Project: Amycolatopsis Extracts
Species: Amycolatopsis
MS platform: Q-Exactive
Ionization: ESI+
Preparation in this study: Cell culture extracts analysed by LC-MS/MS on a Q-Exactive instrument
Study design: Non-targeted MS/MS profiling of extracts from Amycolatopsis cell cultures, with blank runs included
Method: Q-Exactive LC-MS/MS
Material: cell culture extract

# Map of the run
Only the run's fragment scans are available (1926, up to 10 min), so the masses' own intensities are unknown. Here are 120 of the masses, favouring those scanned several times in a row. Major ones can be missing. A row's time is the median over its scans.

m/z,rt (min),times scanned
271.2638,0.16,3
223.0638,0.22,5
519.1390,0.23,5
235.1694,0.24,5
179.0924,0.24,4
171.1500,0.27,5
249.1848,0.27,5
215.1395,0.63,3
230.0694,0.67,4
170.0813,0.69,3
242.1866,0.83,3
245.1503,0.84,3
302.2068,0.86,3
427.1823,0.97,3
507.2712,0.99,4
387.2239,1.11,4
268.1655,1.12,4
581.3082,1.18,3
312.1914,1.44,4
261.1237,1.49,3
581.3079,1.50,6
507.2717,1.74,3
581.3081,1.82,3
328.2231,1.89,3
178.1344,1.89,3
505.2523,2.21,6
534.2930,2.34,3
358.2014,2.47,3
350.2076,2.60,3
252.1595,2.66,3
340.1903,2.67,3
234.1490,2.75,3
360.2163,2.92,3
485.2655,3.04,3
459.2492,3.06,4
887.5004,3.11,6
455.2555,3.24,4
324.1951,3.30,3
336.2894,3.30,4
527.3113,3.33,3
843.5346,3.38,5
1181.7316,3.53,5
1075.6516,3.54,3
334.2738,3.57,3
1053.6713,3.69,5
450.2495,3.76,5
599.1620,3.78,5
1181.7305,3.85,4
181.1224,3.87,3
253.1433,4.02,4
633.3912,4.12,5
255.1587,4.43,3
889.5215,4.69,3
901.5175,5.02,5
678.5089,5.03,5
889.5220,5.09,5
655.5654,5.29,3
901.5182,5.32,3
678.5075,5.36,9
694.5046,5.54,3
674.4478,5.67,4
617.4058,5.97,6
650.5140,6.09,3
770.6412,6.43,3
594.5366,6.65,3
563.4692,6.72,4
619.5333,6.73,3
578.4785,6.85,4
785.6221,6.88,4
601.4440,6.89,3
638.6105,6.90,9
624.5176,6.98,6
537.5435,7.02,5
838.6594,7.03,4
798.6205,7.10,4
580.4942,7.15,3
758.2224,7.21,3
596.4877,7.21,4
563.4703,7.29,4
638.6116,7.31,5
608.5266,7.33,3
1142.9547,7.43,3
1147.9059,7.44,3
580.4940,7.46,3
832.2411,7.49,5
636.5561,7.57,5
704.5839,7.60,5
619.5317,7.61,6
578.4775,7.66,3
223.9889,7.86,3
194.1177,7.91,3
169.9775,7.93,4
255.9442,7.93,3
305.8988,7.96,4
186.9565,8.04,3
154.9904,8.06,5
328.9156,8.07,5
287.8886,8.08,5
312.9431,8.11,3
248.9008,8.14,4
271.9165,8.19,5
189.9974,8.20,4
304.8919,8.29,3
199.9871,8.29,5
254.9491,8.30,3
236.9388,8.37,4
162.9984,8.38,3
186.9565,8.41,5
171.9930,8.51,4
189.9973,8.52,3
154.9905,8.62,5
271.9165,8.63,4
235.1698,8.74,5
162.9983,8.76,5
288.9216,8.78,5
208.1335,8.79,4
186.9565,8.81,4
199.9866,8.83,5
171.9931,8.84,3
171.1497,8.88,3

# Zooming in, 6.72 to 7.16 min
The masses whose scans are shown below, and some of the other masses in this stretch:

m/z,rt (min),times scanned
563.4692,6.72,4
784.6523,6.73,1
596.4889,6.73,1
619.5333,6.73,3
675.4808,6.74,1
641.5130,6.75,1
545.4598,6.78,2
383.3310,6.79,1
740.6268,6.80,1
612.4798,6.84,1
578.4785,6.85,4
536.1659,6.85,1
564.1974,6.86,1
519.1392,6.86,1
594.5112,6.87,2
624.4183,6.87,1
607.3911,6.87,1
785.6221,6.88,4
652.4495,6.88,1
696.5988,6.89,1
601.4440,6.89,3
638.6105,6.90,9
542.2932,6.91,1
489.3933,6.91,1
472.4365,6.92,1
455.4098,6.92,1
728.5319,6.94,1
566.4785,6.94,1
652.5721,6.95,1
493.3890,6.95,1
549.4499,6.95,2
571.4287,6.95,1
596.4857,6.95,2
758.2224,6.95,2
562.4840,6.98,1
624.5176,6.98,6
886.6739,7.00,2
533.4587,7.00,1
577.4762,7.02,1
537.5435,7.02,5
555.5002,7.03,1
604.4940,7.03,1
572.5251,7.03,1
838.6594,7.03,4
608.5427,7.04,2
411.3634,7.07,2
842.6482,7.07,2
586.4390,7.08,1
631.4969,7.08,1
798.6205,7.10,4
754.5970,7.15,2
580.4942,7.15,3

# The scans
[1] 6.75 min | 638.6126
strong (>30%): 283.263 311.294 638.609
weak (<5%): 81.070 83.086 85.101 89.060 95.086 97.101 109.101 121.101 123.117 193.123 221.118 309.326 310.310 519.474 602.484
Ion formula C40H80NO4+; adduct and structure open.
Peak assignments:
638.609: C40H80NO4+ (precursor)
311.294: C20H39O2+
310.310: C20H40NO+
283.263: C18H35O2+
95.086: C7H11+

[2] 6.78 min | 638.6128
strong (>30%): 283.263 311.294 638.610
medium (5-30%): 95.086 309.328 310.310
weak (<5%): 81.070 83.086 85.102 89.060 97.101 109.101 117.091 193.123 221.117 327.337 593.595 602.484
Ion formula C40H80NO4+; adduct and structure open.
Peak assignments:
638.610: C40H80NO4+ (precursor)
311.294: C20H39O2+
310.310: C20H40NO+
283.263: C18H35O2+
95.086: C7H11+
85.102: C6H13+

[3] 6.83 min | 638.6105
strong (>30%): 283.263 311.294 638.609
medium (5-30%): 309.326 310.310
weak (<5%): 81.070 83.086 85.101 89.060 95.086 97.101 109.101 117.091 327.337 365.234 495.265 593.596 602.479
Ion formula C40H80NO4+; adduct and structure open.
Peak assignments:
638.609: C40H80NO4+ (precursor)
311.294: C20H39O2+
310.310: C20H40NO+
283.263: C18H35O2+

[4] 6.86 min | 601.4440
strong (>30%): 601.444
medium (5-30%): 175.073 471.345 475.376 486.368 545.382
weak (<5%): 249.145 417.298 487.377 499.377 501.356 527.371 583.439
Best ion formula, uncertain: C35H62NaO6+.
Peak assignments:
601.444: C35H62NaO6+ (precursor)
545.382: C31H54NaO6+ loss of C4H8
527.371: C31H52NaO5+ loss of C4H10O
501.356: C29H50NaO5+
486.368: C29H51NaO4+•
471.345: C28H48NaO4+
417.298: C24H42NaO4+
175.073: C9H12NaO2+

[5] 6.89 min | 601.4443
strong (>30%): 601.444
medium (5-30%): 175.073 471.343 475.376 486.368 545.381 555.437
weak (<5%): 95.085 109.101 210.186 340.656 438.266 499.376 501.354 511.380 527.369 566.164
Best ion formula, uncertain: C35H62NaO6+.
Peak assignments:
601.444: C35H62NaO6+ (precursor)
555.437: C34H60NaO4+ loss of CH2O2
545.381: C31H54NaO6+ loss of C4H8
527.369: C31H52NaO5+ loss of C4H10O
501.354: C29H50NaO5+
486.368: C29H51NaO4+•
471.343: C28H48NaO4+
175.073: C9H12NaO2+
109.101: C8H13+
95.085: C7H11+

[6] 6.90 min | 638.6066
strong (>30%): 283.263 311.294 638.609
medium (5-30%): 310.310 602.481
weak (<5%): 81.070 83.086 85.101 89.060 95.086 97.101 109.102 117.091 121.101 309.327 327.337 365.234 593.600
Ion formula C40H80NO4+; adduct and structure open.
Peak assignments:
638.609: C40H80NO4+ (precursor)
311.294: C20H39O2+
310.310: C20H40NO+
283.263: C18H35O2+
95.086: C7H11+
85.101: C6H13+

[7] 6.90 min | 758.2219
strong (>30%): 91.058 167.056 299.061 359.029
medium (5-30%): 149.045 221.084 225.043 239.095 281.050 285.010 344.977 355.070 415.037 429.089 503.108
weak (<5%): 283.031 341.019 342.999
Reads as siloxane background ion.

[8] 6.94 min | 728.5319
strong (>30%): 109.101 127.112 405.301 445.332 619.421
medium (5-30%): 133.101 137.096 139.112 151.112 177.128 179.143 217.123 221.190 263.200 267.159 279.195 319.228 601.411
Small ions: 139.112 C9H15O+, 133.101 C10H13+, 109.101 C8H13+. Formula: undetermined. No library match.

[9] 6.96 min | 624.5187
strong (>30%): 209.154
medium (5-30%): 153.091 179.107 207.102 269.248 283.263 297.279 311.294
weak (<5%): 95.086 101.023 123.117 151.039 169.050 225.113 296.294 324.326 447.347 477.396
Formula candidates: C37H70NO6+ 0.54. Top candidate: [M+NH4]+ of C37H66O6. Assuming C37H70NO6+: assigned ions: 324.326 C21H42NO+, 311.294 C20H39O2+, 297.279 C19H37O2+, 283.263 C18H35O2+, 269.248 C17H33O2+, 209.154 C13H21O2+, 207.102 C12H15O3+, 179.107 C11H15O2+, 153.091 C9H13O2+. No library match.

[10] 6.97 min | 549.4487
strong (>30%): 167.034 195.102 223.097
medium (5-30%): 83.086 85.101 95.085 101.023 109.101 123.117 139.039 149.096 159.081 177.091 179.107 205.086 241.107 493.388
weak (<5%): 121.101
Best ion formula, uncertain: C34H61O5+. Another ion of the same compound would help confirm this.
Peak assignments:
493.388: C30H53O5+ loss of C4H8
241.107: C12H17O5+
223.097: C12H15O4+
205.086: C12H13O3+
195.102: C11H15O3+
179.107: C11H15O2+
177.091: C11H13O2+
167.034: C8H7O4+
159.081: C11H11O+
149.096: C10H13O+
139.039: C7H7O3+
123.117: C9H15+
121.101: C9H13+
109.101: C8H13+
101.023: C4H5O3+
95.085: C7H11+
85.101: C6H13+
83.086: C6H11+

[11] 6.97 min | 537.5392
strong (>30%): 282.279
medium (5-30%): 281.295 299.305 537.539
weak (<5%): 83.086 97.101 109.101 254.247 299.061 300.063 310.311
[M+H]+ of C34H68N2O2; probably N-[2-(hexadecanoylamino)ethyl]hexadecanamide, CCCCCCCCCCCCCCCC(=O)NCCNC(=O)CCCCCCCCCCCCCCC or a near isomer. Likely class: Fatty Acyls.
Peak assignments:
537.539: C34H69N2O2+ (precursor)
299.305: C18H39N2O+
282.279: C18H36NO+
281.295: C18H37N2+

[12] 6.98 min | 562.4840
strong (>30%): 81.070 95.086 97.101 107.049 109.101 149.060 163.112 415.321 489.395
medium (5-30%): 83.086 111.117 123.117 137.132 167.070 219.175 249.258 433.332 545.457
Likely formula C35H60O4 ([M+NH4]+, ion C35H64NO4+).
Peak assignments:
545.457: C35H61O4+ loss of NH3
489.395: C31H53O4+ loss of C4H11N
433.332: C27H45O4+
249.258: C18H33+
219.175: C15H23O+
167.070: C9H11O3+
163.112: C11H15O+
149.060: C9H9O2+
137.132: C10H17+
123.117: C9H15+
111.117: C8H15+
109.101: C8H13+
107.049: C7H7O+
97.101: C7H13+
95.086: C7H11+
83.086: C6H11+
81.070: C6H9+

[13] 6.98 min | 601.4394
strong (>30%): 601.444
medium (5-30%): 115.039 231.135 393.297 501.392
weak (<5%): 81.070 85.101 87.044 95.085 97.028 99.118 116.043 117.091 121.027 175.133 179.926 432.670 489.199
Small ions: 117.091 C6H13O2+, 115.039 C5H7O3+, 95.085 C7H11+, 87.044 C4H7O2+, 85.101 C6H13+, 81.070 C6H9+. Formula: undetermined. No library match.

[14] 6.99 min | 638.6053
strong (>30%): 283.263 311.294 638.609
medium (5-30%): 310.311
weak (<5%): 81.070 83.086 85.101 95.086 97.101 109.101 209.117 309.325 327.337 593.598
Ion formula C40H80NO4+; adduct and structure open. A better scan would help confirm this.
Peak assignments:
638.609: C40H80NO4+ (precursor)
311.294: C20H39O2+
310.311: C20H40NO+
283.263: C18H35O2+
95.086: C7H11+

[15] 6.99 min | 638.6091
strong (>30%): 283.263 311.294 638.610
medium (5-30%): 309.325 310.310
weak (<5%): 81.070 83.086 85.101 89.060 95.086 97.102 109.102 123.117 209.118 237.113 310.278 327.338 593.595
Ion formula C40H80NO4+; adduct and structure open.
Peak assignments:
638.610: C40H80NO4+ (precursor)
311.294: C20H39O2+
310.310: C20H40NO+
283.263: C18H35O2+
95.086: C7H11+
85.101: C6H13+

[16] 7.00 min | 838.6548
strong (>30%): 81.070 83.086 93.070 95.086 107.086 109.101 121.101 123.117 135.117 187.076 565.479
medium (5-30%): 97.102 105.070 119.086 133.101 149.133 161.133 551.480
Small ions: 161.133 C12H17+, 149.133 C11H17+, 135.117 C10H15+, 133.101 C10H13+, 123.117 C9H15+, 121.101 C9H13+, 119.086 C9H11+, 109.101 C8H13+, 107.086 C8H11+, 105.070 C8H9+, 97.102 C7H13+, 95.086 C7H11+, 93.070 C7H9+, 83.086 C6H11+, 81.070 C6H9+. Formula: undetermined. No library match.

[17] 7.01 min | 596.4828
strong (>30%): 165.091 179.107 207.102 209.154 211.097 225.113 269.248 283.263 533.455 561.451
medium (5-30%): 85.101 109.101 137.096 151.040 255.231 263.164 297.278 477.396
Small ions: 109.101 C8H13+, 85.101 C6H13+. Formula: undetermined. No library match.

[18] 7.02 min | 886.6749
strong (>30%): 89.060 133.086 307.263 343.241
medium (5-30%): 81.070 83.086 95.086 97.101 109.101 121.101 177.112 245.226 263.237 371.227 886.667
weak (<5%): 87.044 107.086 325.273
Small ions: 121.101 C9H13+, 109.101 C8H13+, 97.101 C7H13+, 95.086 C7H11+, 89.060 C4H9O2+, 83.086 C6H11+, 81.070 C6H9+. Formula: undetermined. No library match.

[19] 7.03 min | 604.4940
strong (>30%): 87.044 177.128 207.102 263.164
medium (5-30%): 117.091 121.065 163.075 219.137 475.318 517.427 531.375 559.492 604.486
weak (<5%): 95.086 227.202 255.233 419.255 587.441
Formula candidates: C37H66NO5+ 0.83. Top candidate: [M+NH4]+ of C37H62O5. Assuming C37H66NO5+: assigned ions: 517.427 C33H57O4+, 263.164 C16H23O3+, 255.233 C16H31O2+, 227.202 C14H27O2+, 219.137 C14H19O2+, 207.102 C12H15O3+, 177.128 C12H17O+, 163.075 C10H11O2+, 121.065 C8H9O+, 117.091 C6H13O2+, 95.086 C7H11+, 87.044 C4H7O2+. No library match.

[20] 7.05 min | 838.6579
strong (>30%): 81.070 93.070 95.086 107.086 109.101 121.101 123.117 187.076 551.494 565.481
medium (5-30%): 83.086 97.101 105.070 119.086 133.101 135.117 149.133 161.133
Small ions: 161.133 C12H17+, 149.133 C11H17+, 135.117 C10H15+, 133.101 C10H13+, 123.117 C9H15+, 121.101 C9H13+, 119.086 C9H11+, 109.101 C8H13+, 107.086 C8H11+, 105.070 C8H9+, 97.101 C7H13+, 95.086 C7H11+, 93.070 C7H9+, 83.086 C6H11+, 81.070 C6H9+. Formula: undetermined. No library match.

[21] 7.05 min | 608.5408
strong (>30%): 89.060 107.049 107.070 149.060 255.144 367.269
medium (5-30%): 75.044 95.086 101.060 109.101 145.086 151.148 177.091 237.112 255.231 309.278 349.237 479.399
Small ions: 151.148 C11H19+, 145.086 C7H13O3+, 109.101 C8H13+, 107.070 C4H11O3+, 95.086 C7H11+, 89.060 C4H9O2+, 75.044 C3H7O2+. Formula: undetermined. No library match.

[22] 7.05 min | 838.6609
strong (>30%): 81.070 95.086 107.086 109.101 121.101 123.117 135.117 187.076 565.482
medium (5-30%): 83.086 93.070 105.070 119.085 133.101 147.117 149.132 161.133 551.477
Small ions: 161.133 C12H17+, 149.132 C11H17+, 147.117 C11H15+, 135.117 C10H15+, 133.101 C10H13+, 123.117 C9H15+, 121.101 C9H13+, 119.085 C9H11+, 109.101 C8H13+, 107.086 C8H11+, 105.070 C8H9+, 95.086 C7H11+, 93.070 C7H9+, 83.086 C6H11+, 81.070 C6H9+. Formula: undetermined. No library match.

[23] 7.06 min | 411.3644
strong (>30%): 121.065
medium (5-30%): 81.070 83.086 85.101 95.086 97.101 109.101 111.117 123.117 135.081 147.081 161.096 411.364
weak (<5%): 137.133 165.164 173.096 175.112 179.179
Ion formula C29H47O+; adduct and structure open.
Ranked candidates for C29H46O [M+H]+:
stigmast-1,4-dien-3-one, CCC(CCC(C)C1CCC2C3CCC4=CC(=O)C=CC4(C)C3CCC12C)C(C)C, p=40%
5DFB5B8A-B23B-476A-A16D-E3081D5A7195, CCC(CCC(C)C1CCC2C3CCC4=CC=CC(=O)C4(C)C3CCC12C)C(C)C, p=4%
none of these, p=56%
Peak assignments:
411.364: C29H47O+ (precursor)
161.096: C11H13O+
147.081: C10H11O+
135.081: C9H11O+
123.117: C9H15+
121.065: C8H9O+
111.117: C8H15+
109.101: C8H13+
97.101: C7H13+
95.086: C7H11+
85.101: C6H13+
83.086: C6H11+
81.070: C6H9+

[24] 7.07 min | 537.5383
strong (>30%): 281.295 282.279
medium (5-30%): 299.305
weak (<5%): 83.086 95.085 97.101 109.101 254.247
[M+H]+ of C34H68N2O2; probably N-[2-(hexadecanoylamino)ethyl]hexadecanamide, CCCCCCCCCCCCCCCC(=O)NCCNC(=O)CCCCCCCCCCCCCCC or a near isomer. Likely class: Fatty Acyls.
Peak assignments:
299.305: C18H39N2O+
282.279: C18H36NO+
281.295: C18H37N2+

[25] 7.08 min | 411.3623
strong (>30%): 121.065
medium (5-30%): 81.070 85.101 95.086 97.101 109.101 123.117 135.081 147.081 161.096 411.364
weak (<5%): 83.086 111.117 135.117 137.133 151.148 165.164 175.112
Ion formula C29H47O+; adduct and structure open.
Ranked candidates for C29H46O [M+H]+:
stigmast-1,4-dien-3-one, CCC(CCC(C)C1CCC2C3CCC4=CC(=O)C=CC4(C)C3CCC12C)C(C)C, p=40%
5DFB5B8A-B23B-476A-A16D-E3081D5A7195, CCC(CCC(C)C1CCC2C3CCC4=CC=CC(=O)C4(C)C3CCC12C)C(C)C, p=4%
none of these, p=56%
Peak assignments:
411.364: C29H47O+ (precursor)
165.164: C12H21+
161.096: C11H13O+
147.081: C10H11O+
135.081: C9H11O+
123.117: C9H15+
121.065: C8H9O+
111.117: C8H15+
109.101: C8H13+
97.101: C7H13+
95.086: C7H11+
85.101: C6H13+
83.086: C6H11+
81.070: C6H9+

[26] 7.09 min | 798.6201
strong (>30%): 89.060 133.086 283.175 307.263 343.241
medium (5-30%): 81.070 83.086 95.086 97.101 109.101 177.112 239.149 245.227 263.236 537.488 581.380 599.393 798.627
Small ions: 109.101 C8H13+, 97.101 C7H13+, 95.086 C7H11+, 89.060 C4H9O2+, 83.086 C6H11+, 81.070 C6H9+. Formula: undetermined. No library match.

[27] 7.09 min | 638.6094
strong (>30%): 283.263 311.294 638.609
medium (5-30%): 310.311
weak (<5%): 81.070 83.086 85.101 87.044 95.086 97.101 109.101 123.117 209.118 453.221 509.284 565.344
Ion formula C40H80NO4+; adduct and structure open.
Peak assignments:
638.609: C40H80NO4+ (precursor)
311.294: C20H39O2+
310.311: C20H40NO+
283.263: C18H35O2+

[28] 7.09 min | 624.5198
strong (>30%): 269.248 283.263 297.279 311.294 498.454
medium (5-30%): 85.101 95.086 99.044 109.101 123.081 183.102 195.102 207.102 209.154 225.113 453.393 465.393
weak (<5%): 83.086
Formula candidates: C37H70NO6+ 0.84. Top candidate: [M+NH4]+ of C37H66O6. Assuming C37H70NO6+: peaks explained: 498.454 C30H60NO4+, 465.393 C29H53O4+, 453.393 C28H53O4+, 311.294 C20H39O2+, 297.279 C19H37O2+, 283.263 C18H35O2+, 269.248 C17H33O2+, 225.113 C12H17O4+, 209.154 C13H21O2+, 207.102 C12H15O3+, 195.102 C11H15O3+, 183.102 C10H15O3+, 123.081 C8H11O+, 109.101 C8H13+, 99.044 C5H7O2+, 95.086 C7H11+, 85.101 C6H13+, 83.086 C6H11+. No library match.

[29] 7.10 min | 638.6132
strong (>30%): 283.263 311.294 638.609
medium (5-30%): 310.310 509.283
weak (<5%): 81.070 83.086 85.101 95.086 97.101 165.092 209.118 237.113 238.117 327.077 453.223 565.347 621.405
Ion formula C40H80NO4+; adduct and structure open.
Peak assignments:
638.609: C40H80NO4+ (precursor)
311.294: C20H39O2+
310.310: C20H40NO+
283.263: C18H35O2+

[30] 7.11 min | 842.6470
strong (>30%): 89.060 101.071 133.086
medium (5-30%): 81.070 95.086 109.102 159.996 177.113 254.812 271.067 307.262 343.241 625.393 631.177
Small ions: 109.102 C8H13+, 101.071 C4H9N2O+, 95.086 C7H11+, 89.060 C4H9O2+, 81.070 C6H9+. Formula: undetermined. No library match.

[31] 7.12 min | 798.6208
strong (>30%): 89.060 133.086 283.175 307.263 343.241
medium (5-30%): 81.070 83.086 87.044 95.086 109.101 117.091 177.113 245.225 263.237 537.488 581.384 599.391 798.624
Small ions: 109.101 C8H13+, 95.086 C7H11+, 89.060 C4H9O2+, 87.044 C4H7O2+, 83.086 C6H11+, 81.070 C6H9+. Formula: undetermined. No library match.

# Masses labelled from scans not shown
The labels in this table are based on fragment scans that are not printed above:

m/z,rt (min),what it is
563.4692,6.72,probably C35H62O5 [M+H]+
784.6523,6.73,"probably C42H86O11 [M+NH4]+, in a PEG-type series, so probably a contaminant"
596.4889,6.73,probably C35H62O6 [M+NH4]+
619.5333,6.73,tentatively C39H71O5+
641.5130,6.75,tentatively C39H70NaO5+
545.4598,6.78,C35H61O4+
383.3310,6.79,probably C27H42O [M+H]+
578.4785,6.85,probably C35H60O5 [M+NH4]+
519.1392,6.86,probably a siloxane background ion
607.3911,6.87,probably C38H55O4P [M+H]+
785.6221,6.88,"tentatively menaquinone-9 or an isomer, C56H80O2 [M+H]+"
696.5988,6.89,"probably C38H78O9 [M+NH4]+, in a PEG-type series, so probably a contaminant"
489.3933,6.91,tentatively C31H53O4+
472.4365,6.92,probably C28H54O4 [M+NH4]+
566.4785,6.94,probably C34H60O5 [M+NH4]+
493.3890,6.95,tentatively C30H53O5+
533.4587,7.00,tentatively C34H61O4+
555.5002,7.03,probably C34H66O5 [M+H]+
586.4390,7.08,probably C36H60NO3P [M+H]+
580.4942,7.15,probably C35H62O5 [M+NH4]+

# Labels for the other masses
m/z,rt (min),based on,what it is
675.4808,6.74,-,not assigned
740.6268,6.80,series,"probably an ethoxylated polymer, one of a series 44.026 Da apart in neutral mass"
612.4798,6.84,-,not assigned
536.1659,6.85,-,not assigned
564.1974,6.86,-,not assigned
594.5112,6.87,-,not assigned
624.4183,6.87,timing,probably [M+NH4]+ of the molecule that gives 607.3911 (C38H55O4P)
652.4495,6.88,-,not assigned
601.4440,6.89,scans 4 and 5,tentatively C35H62NaO6+
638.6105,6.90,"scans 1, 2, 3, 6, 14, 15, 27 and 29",C40H80NO4+
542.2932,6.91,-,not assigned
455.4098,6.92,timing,probably [M+H]+ of the molecule that gives 472.4365 (C28H54O4)
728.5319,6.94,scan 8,not assigned
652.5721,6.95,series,"probably an ethoxylated polymer, one of a series 44.026 Da apart in neutral mass"
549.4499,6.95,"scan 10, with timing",probably [M+H]+ of the molecule that gives 566.4785 (C34H60O5)
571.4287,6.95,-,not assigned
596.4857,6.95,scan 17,not assigned
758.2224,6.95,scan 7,probably a siloxane background ion
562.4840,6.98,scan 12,probably C35H60O4 [M+NH4]+
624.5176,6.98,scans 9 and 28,not assigned
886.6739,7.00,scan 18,not assigned
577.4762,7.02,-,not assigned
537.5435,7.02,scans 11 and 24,"likely N-[2-(hexadecanoylamino)ethyl]hexadecanamide or an isomer, C34H68N2O2 [M+H]+, usually a lab contaminant"
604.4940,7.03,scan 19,not assigned
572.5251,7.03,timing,probably [M+NH4]+ of the molecule that gives 555.5002 (C34H66O5)
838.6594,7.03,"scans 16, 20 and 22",not assigned
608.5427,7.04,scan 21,not assigned
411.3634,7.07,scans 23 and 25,C29H47O+
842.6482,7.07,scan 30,not assigned
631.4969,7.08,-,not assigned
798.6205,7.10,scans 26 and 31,not assigned
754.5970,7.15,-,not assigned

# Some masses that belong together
- At 6.87 min, 2 masses probably come from one molecule, C38H55O4P: 607.3911 [M+H]+ and 624.4183 [M+NH4]+.
- At 6.92 min, 2 masses probably come from one molecule, C28H54O4: 472.4365 [M+NH4]+ and 455.4098 [M+H]+.
- At 6.94 min, 2 masses probably come from one molecule, C34H60O5: 566.4785 [M+NH4]+ and 549.4499 [M+H]+.
- At 7.03 min, 2 masses probably come from one molecule, C34H66O5: 555.5002 [M+H]+ and 572.5251 [M+NH4]+.